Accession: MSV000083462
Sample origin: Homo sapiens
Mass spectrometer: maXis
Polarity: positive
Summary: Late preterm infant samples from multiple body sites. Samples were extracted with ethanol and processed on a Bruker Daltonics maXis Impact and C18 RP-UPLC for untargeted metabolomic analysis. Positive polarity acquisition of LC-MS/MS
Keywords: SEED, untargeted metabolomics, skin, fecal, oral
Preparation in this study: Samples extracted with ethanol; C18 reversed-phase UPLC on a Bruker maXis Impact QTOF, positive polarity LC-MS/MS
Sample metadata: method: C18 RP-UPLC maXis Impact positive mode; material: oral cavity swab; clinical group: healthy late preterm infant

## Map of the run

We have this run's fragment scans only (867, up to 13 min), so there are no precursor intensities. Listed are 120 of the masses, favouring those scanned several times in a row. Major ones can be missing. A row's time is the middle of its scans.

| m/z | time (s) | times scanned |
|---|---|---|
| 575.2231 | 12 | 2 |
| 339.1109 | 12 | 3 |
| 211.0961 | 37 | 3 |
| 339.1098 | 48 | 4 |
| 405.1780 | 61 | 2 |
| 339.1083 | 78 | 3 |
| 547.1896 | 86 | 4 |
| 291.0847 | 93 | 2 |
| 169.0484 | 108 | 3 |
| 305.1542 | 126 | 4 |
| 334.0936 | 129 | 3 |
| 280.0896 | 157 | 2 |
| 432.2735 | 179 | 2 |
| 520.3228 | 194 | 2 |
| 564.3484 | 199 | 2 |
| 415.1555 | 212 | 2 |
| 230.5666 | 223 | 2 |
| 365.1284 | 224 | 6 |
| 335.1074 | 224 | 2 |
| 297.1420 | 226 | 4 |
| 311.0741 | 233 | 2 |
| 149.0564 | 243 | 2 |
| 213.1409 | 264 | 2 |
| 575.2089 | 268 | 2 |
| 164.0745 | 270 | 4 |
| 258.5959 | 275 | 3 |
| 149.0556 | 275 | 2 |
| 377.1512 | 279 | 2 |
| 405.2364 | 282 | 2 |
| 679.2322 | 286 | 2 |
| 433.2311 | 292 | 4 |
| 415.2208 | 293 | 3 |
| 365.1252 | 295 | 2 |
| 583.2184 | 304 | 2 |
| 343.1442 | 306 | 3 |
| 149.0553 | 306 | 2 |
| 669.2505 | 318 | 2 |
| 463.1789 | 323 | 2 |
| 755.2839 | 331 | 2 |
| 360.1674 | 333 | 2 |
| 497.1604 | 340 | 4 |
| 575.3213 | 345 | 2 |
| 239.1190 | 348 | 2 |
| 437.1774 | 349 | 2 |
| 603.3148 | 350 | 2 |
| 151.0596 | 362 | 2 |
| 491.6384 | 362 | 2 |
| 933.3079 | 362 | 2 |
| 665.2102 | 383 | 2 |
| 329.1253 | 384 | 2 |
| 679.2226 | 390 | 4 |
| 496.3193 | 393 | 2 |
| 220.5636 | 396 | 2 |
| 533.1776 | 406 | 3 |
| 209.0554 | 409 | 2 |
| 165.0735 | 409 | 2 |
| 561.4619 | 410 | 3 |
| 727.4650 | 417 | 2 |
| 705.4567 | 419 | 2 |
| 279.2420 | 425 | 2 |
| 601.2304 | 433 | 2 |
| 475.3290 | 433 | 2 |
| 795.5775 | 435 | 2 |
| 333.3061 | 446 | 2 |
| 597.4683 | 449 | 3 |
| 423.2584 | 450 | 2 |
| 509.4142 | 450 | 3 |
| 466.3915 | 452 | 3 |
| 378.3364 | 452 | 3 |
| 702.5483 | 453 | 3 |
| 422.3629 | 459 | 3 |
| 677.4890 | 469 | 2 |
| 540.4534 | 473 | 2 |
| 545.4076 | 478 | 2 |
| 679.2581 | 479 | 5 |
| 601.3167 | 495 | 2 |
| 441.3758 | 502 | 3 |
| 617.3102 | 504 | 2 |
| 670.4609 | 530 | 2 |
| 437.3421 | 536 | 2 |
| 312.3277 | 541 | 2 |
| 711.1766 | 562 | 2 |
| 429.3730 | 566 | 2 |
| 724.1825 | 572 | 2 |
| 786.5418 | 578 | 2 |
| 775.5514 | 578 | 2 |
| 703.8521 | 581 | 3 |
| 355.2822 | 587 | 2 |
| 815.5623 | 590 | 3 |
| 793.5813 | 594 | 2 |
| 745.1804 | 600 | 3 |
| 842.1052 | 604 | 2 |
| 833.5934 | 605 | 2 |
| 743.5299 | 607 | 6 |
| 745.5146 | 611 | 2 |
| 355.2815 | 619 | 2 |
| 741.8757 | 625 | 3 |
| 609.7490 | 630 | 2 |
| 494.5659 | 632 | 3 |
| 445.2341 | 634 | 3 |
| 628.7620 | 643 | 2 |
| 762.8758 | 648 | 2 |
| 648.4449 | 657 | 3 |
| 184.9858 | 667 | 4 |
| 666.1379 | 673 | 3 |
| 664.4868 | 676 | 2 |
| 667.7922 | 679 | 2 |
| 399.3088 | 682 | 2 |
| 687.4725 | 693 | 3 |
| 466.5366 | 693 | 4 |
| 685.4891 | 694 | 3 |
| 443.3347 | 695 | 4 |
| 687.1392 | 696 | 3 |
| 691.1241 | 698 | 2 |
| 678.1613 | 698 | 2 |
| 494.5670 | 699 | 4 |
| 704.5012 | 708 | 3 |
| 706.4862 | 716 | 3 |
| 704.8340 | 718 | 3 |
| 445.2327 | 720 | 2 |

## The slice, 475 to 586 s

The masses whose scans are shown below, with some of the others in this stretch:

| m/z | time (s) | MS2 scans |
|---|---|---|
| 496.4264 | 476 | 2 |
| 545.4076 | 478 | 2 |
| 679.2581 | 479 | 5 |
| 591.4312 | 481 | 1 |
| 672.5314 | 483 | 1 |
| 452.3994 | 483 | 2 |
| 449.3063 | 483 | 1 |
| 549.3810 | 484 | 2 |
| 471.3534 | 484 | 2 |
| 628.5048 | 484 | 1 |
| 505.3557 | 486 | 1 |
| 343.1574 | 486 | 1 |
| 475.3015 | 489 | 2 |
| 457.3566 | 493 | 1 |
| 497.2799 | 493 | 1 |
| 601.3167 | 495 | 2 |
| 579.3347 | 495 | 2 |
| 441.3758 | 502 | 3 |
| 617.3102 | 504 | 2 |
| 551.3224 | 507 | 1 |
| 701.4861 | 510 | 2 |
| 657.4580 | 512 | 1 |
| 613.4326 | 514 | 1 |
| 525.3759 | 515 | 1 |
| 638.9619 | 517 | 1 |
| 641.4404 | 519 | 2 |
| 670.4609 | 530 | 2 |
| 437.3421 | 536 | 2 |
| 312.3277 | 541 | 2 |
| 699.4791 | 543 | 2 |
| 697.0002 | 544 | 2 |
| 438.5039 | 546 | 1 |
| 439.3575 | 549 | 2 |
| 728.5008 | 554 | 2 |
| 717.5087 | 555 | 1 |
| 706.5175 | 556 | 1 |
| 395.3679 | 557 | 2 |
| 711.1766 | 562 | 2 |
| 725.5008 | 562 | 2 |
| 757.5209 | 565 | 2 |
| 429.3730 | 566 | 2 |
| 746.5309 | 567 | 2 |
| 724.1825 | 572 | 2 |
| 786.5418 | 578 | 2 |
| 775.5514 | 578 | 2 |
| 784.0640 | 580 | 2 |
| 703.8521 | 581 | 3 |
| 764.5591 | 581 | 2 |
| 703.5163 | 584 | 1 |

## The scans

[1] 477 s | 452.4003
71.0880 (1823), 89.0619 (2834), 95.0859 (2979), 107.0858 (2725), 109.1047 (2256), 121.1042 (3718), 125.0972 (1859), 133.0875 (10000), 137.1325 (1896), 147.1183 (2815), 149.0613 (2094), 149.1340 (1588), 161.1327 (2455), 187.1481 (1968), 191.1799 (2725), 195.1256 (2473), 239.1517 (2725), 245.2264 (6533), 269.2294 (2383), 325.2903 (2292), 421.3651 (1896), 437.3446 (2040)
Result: Likely formula C24H50O6 ([M+NH4]+, ion C24H54NO6+). This scan alone may not settle the call. Confidence 0.85.
Possible structures for C24H50O6 [M+NH4]+ (probability):
  CCCCCCCCCCCCCCOCCOCCOCCOCCOCCO (0.44)
  not listed (0.56)
Peaks:
  95.0859 C7H11+
  107.0858 C8H11+
  125.0972 C8H13O+
  137.1325 C10H17+
  147.1183 C11H15+
  149.1340 C11H17+
  161.1327 C12H17+
  187.1481 C14H19+
  191.1799 C14H23+
  245.2264 C18H29+

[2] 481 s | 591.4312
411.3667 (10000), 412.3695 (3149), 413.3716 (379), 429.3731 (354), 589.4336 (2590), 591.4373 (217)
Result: Likely formula C35H58O7 ([M+H]+, ion C35H59O7+). This scan alone may not settle the call. Confidence 0.83.
Possible structures for C35H58O7 [M+H]+ (probability):
  CCC(CCC(C)C1CCC2C3C(=O)C=C4CC(OC5OC(CO)C(O)C(O)C5O)CCC4(C)C3CCC12C)C(C)C (0.38)
  not listed (0.62)
Peaks:
  411.3667 C29H47O+

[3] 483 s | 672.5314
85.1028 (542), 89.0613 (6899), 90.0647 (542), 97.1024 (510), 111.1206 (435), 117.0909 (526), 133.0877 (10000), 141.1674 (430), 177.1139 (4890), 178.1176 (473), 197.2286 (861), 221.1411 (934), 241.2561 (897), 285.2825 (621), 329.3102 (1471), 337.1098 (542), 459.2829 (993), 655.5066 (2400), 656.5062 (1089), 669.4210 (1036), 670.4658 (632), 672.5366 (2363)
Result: Likely formula C34H70O11 ([M+NH4]+, ion C34H74NO11+). Confidence 0.85. Likely class: Organooxygen compounds. This scan alone may not settle the call.
Possible structures for C34H70O11 [M+NH4]+ (probability):
  CCCCCCCCCCCCCCOCCOCCOCCOCCOCCOCCOCCOCCOCCOCCO (0.40)
  not listed (0.60)
Peaks:
  85.1028 C6H13+
  89.0613 C4H9O2+
  97.1024 C7H13+
  117.0909 C6H13O2+
  133.0877 C6H13O3+
  177.1139 C8H17O4+
  197.2286 C14H29+
  285.2825 C18H37O2+
  459.2829 C20H43O11+
  655.5066 C34H71O11+ loss of NH3

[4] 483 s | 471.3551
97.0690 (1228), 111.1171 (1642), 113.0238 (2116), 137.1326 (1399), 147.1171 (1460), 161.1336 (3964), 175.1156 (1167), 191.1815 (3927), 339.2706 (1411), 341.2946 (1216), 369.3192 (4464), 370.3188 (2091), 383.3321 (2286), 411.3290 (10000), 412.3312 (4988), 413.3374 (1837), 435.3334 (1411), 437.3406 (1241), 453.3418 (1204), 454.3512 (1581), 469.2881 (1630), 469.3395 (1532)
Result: Tentative composition C29H47N2O3+. This scan alone may not settle the call. Confidence 0.76.
Peaks:
  111.1171 C8H15+
  113.0238 C5H5O3+
  137.1326 C10H17+
  147.1171 C11H15+
  161.1336 C12H17+
  191.1815 C14H23+
  339.2706 C24H35O+
  341.2946 C23H37N2+
  369.3192 C26H41O+
  411.3290 C28H43O2+ loss of CH4N2O
  435.3334 C29H43N2O+ loss of 2 H2O

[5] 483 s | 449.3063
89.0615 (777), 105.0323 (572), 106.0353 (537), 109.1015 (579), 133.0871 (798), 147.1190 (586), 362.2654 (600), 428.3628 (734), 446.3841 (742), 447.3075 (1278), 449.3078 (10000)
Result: Tentative composition C28H42NaO3+. This ion alone may not settle the call. Confidence 0.81.
Peaks:
  109.1015 C8H13+
  147.1190 C11H15+
  449.3078 precursor

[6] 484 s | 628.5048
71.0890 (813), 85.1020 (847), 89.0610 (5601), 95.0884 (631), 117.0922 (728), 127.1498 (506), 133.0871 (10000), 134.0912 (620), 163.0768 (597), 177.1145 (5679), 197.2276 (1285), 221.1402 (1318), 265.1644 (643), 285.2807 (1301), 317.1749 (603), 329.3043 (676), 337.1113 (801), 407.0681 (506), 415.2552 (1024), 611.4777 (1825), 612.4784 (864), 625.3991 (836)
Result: Tentative composition C32H70NO10+. This scan alone may not settle the call. Confidence 0.70.
Peaks:
  85.1020 C6H13+
  89.0610 C4H9O2+
  117.0922 C6H13O2+
  127.1498 C9H19+
  133.0871 C6H13O3+
  163.0768 C10H11O2+
  197.2276 C14H29+
  221.1402 C10H21O5+
  265.1644 C12H25O6+
  285.2807 C18H37O2+
  329.3043 C20H41O3+
  415.2552 C18H39O10+
  611.4777 C32H67O10+ loss of NH3

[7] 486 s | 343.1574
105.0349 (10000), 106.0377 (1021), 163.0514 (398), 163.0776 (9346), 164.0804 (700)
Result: Tentatively Di(propylene glycol) dibenzoate, CC(COCC(C)OC(=O)c1ccccc1)OC(=O)c1ccccc1 (C20H22O5, [M+H]+). Confidence 0.61. Likely class: Benzene and substituted derivatives.
Possible structures for C20H22O5 [M+H]+ (probability):
  Di(propylene glycol) dibenzoate, CC(COCC(C)OC(=O)c1ccccc1)OC(=O)c1ccccc1 (0.61)
  2-(2-benzoyloxypropoxy)propyl benzoate, CC(COC(=O)c1ccccc1)OCC(C)OC(=O)c1ccccc1 (0.11)
  3-(3-benzoyloxypropoxy)propyl benzoate, O=C(OCCCOCCCOC(=O)c1ccccc1)c1ccccc1 (0.10)
  2-(1-benzoyloxypropan-2-yloxy)propyl benzoate, CC(COC(=O)c1ccccc1)OC(C)COC(=O)c1ccccc1 (0.09)
  not listed (0.09)
Peaks:
  105.0349 C7H5O+
  163.0776 C10H11O2+

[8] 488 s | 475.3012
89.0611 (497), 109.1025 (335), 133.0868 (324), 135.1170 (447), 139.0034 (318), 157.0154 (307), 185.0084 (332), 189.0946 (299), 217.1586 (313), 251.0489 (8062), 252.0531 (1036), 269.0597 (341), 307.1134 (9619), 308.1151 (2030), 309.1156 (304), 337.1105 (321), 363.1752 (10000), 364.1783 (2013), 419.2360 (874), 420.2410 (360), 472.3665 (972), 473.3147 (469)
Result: Likely formula C28H43O4P ([M+H]+, ion C28H44O4P+). Confidence 0.89. Likely class: Organic phosphoric acids and derivatives.
Peaks:
  135.1170 C10H15+
  307.1134 C16H20O4P+
  363.1752 C20H28O4P+
  419.2360 C24H36O4P+ loss of C4H8

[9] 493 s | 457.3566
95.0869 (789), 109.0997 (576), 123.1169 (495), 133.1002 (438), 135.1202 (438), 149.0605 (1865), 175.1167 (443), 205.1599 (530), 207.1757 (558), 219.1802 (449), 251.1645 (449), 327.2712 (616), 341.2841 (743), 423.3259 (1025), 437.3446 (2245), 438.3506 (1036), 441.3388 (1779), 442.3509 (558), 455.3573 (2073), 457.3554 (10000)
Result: Tentative composition C30H47O3+. The selected precursor is its M+2 isotope peak. Confidence 0.51.

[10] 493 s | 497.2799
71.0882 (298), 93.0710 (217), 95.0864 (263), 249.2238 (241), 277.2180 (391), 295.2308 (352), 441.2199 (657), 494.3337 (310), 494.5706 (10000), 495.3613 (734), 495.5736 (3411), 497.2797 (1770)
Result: Comes out with scan 8, and together they fit one molecule, C28H43O4P, as [M+H]+ there and [M+Na]+ here. Going by this scan only: Tentative composition C24H41N4O5S+. This scan alone may not settle the call. Much of the strong signal is not assigned to this ion.

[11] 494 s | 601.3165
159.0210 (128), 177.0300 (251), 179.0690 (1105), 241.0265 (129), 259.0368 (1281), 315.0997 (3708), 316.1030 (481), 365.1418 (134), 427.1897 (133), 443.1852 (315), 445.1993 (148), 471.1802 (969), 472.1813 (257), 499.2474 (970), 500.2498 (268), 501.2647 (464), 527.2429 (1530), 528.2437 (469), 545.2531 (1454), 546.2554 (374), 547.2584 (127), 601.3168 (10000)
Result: Likely formula C28H51O10P ([M+Na]+, ion C28H51NaO10P+). This scan alone may not settle the call. Confidence 0.77.
Peaks:
  471.1802 C20H33NaO9P+
  527.2429 C24H41NaO9P+ loss of C4H10O
  545.2531 C24H43NaO10P+ loss of C4H8
  601.3168 precursor

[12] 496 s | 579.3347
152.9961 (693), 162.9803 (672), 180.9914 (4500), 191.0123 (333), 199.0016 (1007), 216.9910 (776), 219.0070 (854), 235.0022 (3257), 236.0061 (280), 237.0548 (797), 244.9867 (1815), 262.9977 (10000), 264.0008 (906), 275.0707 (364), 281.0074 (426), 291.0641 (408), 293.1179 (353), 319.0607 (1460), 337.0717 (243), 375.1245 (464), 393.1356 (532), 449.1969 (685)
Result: Appears at about the same time as scan 11, and the two masses fit one molecule, C28H51O10P, as [M+Na]+ there and [M+H]+ here. So this ion is probably C28H52O10P+.

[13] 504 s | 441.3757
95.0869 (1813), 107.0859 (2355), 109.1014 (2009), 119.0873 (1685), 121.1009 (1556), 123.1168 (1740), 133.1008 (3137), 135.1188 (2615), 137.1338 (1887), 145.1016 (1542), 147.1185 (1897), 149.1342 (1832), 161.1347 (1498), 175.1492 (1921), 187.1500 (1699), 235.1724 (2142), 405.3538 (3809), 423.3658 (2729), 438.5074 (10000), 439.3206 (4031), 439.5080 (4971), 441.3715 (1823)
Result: The ion is C30H49O2+. This scan alone may not settle the call. Confidence 0.97.
Peaks:
  95.0869 C7H11+
  107.0859 C8H11+
  109.1014 C8H13+
  119.0873 C9H11+
  121.1009 C9H13+
  123.1168 C9H15+
  133.1008 C10H13+
  135.1188 C10H15+
  137.1338 C10H17+
  145.1016 C11H13+
  147.1185 C11H15+
  149.1342 C11H17+
  161.1347 C12H17+
  175.1492 C13H19+
  187.1500 C14H19+
  235.1724 C15H23O2+
  405.3538 C30H45+ loss of 2 H2O
  423.3658 C30H47O+ loss of H2O
  441.3715 precursor

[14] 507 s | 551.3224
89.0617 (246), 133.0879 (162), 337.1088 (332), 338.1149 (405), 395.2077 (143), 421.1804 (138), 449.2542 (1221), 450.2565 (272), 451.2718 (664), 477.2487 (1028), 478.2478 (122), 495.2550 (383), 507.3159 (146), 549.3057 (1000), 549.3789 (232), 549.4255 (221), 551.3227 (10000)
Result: Tentative composition C33H44FN2O4+. This scan alone may not settle the call. Confidence 0.70.
Possible structures for C33H43FN2O4 [M+H]+ (probability):
  Cc1nc2c(cc(C3CCC(C)(C)CC3)n2C)c(-c2cc(F)c3c(c2C)CCCO3)c1C(OC(C)(C)C)C(=O)O (0.27)
  not listed (0.73)
Peaks:
  421.1804 C26H26FO4+
  477.2487 C30H34FO4+ loss of C3H10N2
  551.3227 precursor

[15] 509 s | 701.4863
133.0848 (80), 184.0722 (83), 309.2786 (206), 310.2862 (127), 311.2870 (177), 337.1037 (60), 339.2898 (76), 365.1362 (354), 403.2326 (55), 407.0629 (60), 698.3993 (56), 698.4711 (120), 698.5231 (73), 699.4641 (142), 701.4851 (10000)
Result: Tentative composition C36H70NaO11+. This scan alone may not settle the call.

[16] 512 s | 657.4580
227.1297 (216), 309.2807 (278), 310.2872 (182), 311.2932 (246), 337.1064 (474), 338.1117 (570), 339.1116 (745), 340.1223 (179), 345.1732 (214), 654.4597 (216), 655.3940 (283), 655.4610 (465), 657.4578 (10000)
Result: The ion is C34H66NaO10+. This ion alone may not settle the call.

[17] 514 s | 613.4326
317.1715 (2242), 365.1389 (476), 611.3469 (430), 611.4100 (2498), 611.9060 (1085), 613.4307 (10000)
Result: Tentative composition C32H62NaO9+. This ion alone may not settle the call.

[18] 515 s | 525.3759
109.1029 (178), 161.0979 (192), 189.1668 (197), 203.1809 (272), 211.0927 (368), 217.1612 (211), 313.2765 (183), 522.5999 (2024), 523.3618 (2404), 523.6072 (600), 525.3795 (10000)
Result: The ion is C28H54NaO7+. This scan alone may not settle the call.

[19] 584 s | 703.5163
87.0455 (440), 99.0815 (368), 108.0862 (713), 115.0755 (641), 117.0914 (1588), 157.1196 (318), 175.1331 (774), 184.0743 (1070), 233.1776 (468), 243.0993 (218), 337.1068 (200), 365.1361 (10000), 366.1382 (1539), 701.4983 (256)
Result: Tentative composition C40H72NaO8+. This ion alone may not settle the call.

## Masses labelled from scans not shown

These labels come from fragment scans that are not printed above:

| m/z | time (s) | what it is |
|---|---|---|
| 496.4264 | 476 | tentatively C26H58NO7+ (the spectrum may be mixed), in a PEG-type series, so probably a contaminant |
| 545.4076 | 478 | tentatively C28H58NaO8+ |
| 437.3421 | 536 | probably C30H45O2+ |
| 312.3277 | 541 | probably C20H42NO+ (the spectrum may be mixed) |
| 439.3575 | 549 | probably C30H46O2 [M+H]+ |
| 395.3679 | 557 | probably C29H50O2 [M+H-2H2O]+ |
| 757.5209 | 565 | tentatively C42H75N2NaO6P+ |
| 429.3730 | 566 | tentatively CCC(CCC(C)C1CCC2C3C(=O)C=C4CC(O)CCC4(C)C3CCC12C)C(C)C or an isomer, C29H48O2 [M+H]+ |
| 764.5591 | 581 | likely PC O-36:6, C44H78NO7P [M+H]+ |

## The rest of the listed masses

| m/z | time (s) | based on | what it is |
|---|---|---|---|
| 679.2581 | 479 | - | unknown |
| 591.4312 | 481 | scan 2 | probably C35H58O7 [M+H]+ |
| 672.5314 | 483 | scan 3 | probably C34H70O11 [M+NH4]+, in a PEG-type series, so probably a contaminant |
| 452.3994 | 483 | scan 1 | probably C24H50O6 [M+NH4]+, in a PEG-type series, so probably a contaminant |
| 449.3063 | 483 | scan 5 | tentatively C28H42NaO3+ |
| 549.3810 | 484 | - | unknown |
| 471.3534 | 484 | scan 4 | tentatively C29H47N2O3+ |
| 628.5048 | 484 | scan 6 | tentatively C32H70NO10+, in a PEG-type series, so probably a contaminant |
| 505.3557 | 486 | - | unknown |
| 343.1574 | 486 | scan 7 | tentatively Di(propylene glycol) dibenzoate, C20H22O5 [M+H]+, usually a lab contaminant |
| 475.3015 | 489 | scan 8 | probably C28H43O4P [M+H]+ |
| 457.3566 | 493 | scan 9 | perhaps an isotope peak of C30H47O3+ |
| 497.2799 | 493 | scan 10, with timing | tentatively C24H41N4O5S+ (the spectrum may be mixed), though it may just be [M+Na]+ of the molecule that gives 475.3015 (C28H43O4P) |
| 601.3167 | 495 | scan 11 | probably C28H51O10P [M+Na]+ |
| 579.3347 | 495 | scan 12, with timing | probably [M+H]+ of the molecule that gives 601.3167 (C28H51O10P) |
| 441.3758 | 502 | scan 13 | probably C30H49O2+ |
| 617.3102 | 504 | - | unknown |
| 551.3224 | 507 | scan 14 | tentatively C33H44FN2O4+ |
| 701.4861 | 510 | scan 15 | tentatively C36H70NaO11+ |
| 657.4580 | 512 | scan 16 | probably C34H66NaO10+ |
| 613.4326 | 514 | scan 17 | tentatively C32H62NaO9+ |
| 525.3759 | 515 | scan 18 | probably C28H54NaO7+ |
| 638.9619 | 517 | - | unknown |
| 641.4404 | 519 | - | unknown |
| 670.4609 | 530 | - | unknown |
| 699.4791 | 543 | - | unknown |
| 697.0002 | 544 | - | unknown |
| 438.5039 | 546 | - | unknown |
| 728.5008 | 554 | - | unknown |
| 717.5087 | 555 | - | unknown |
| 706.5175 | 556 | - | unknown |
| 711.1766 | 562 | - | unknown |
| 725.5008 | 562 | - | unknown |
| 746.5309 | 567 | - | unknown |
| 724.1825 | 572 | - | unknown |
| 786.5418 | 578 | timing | probably [M+Na]+ of the molecule that gives 764.5591 (likely PC O-36:6) |
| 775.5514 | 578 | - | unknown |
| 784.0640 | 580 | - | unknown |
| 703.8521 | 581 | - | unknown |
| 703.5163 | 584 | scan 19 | tentatively C40H72NaO8+ |

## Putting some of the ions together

- At 495 s, 2 masses probably come from one molecule, C28H51O10P: 601.3167 [M+Na]+ and 579.3347 [M+H]+.
- At 581 s, 2 masses probably come from one molecule, likely PC O-36:6 (C44H78NO7P): 764.5591 [M+H]+ and 786.5418 [M+Na]+.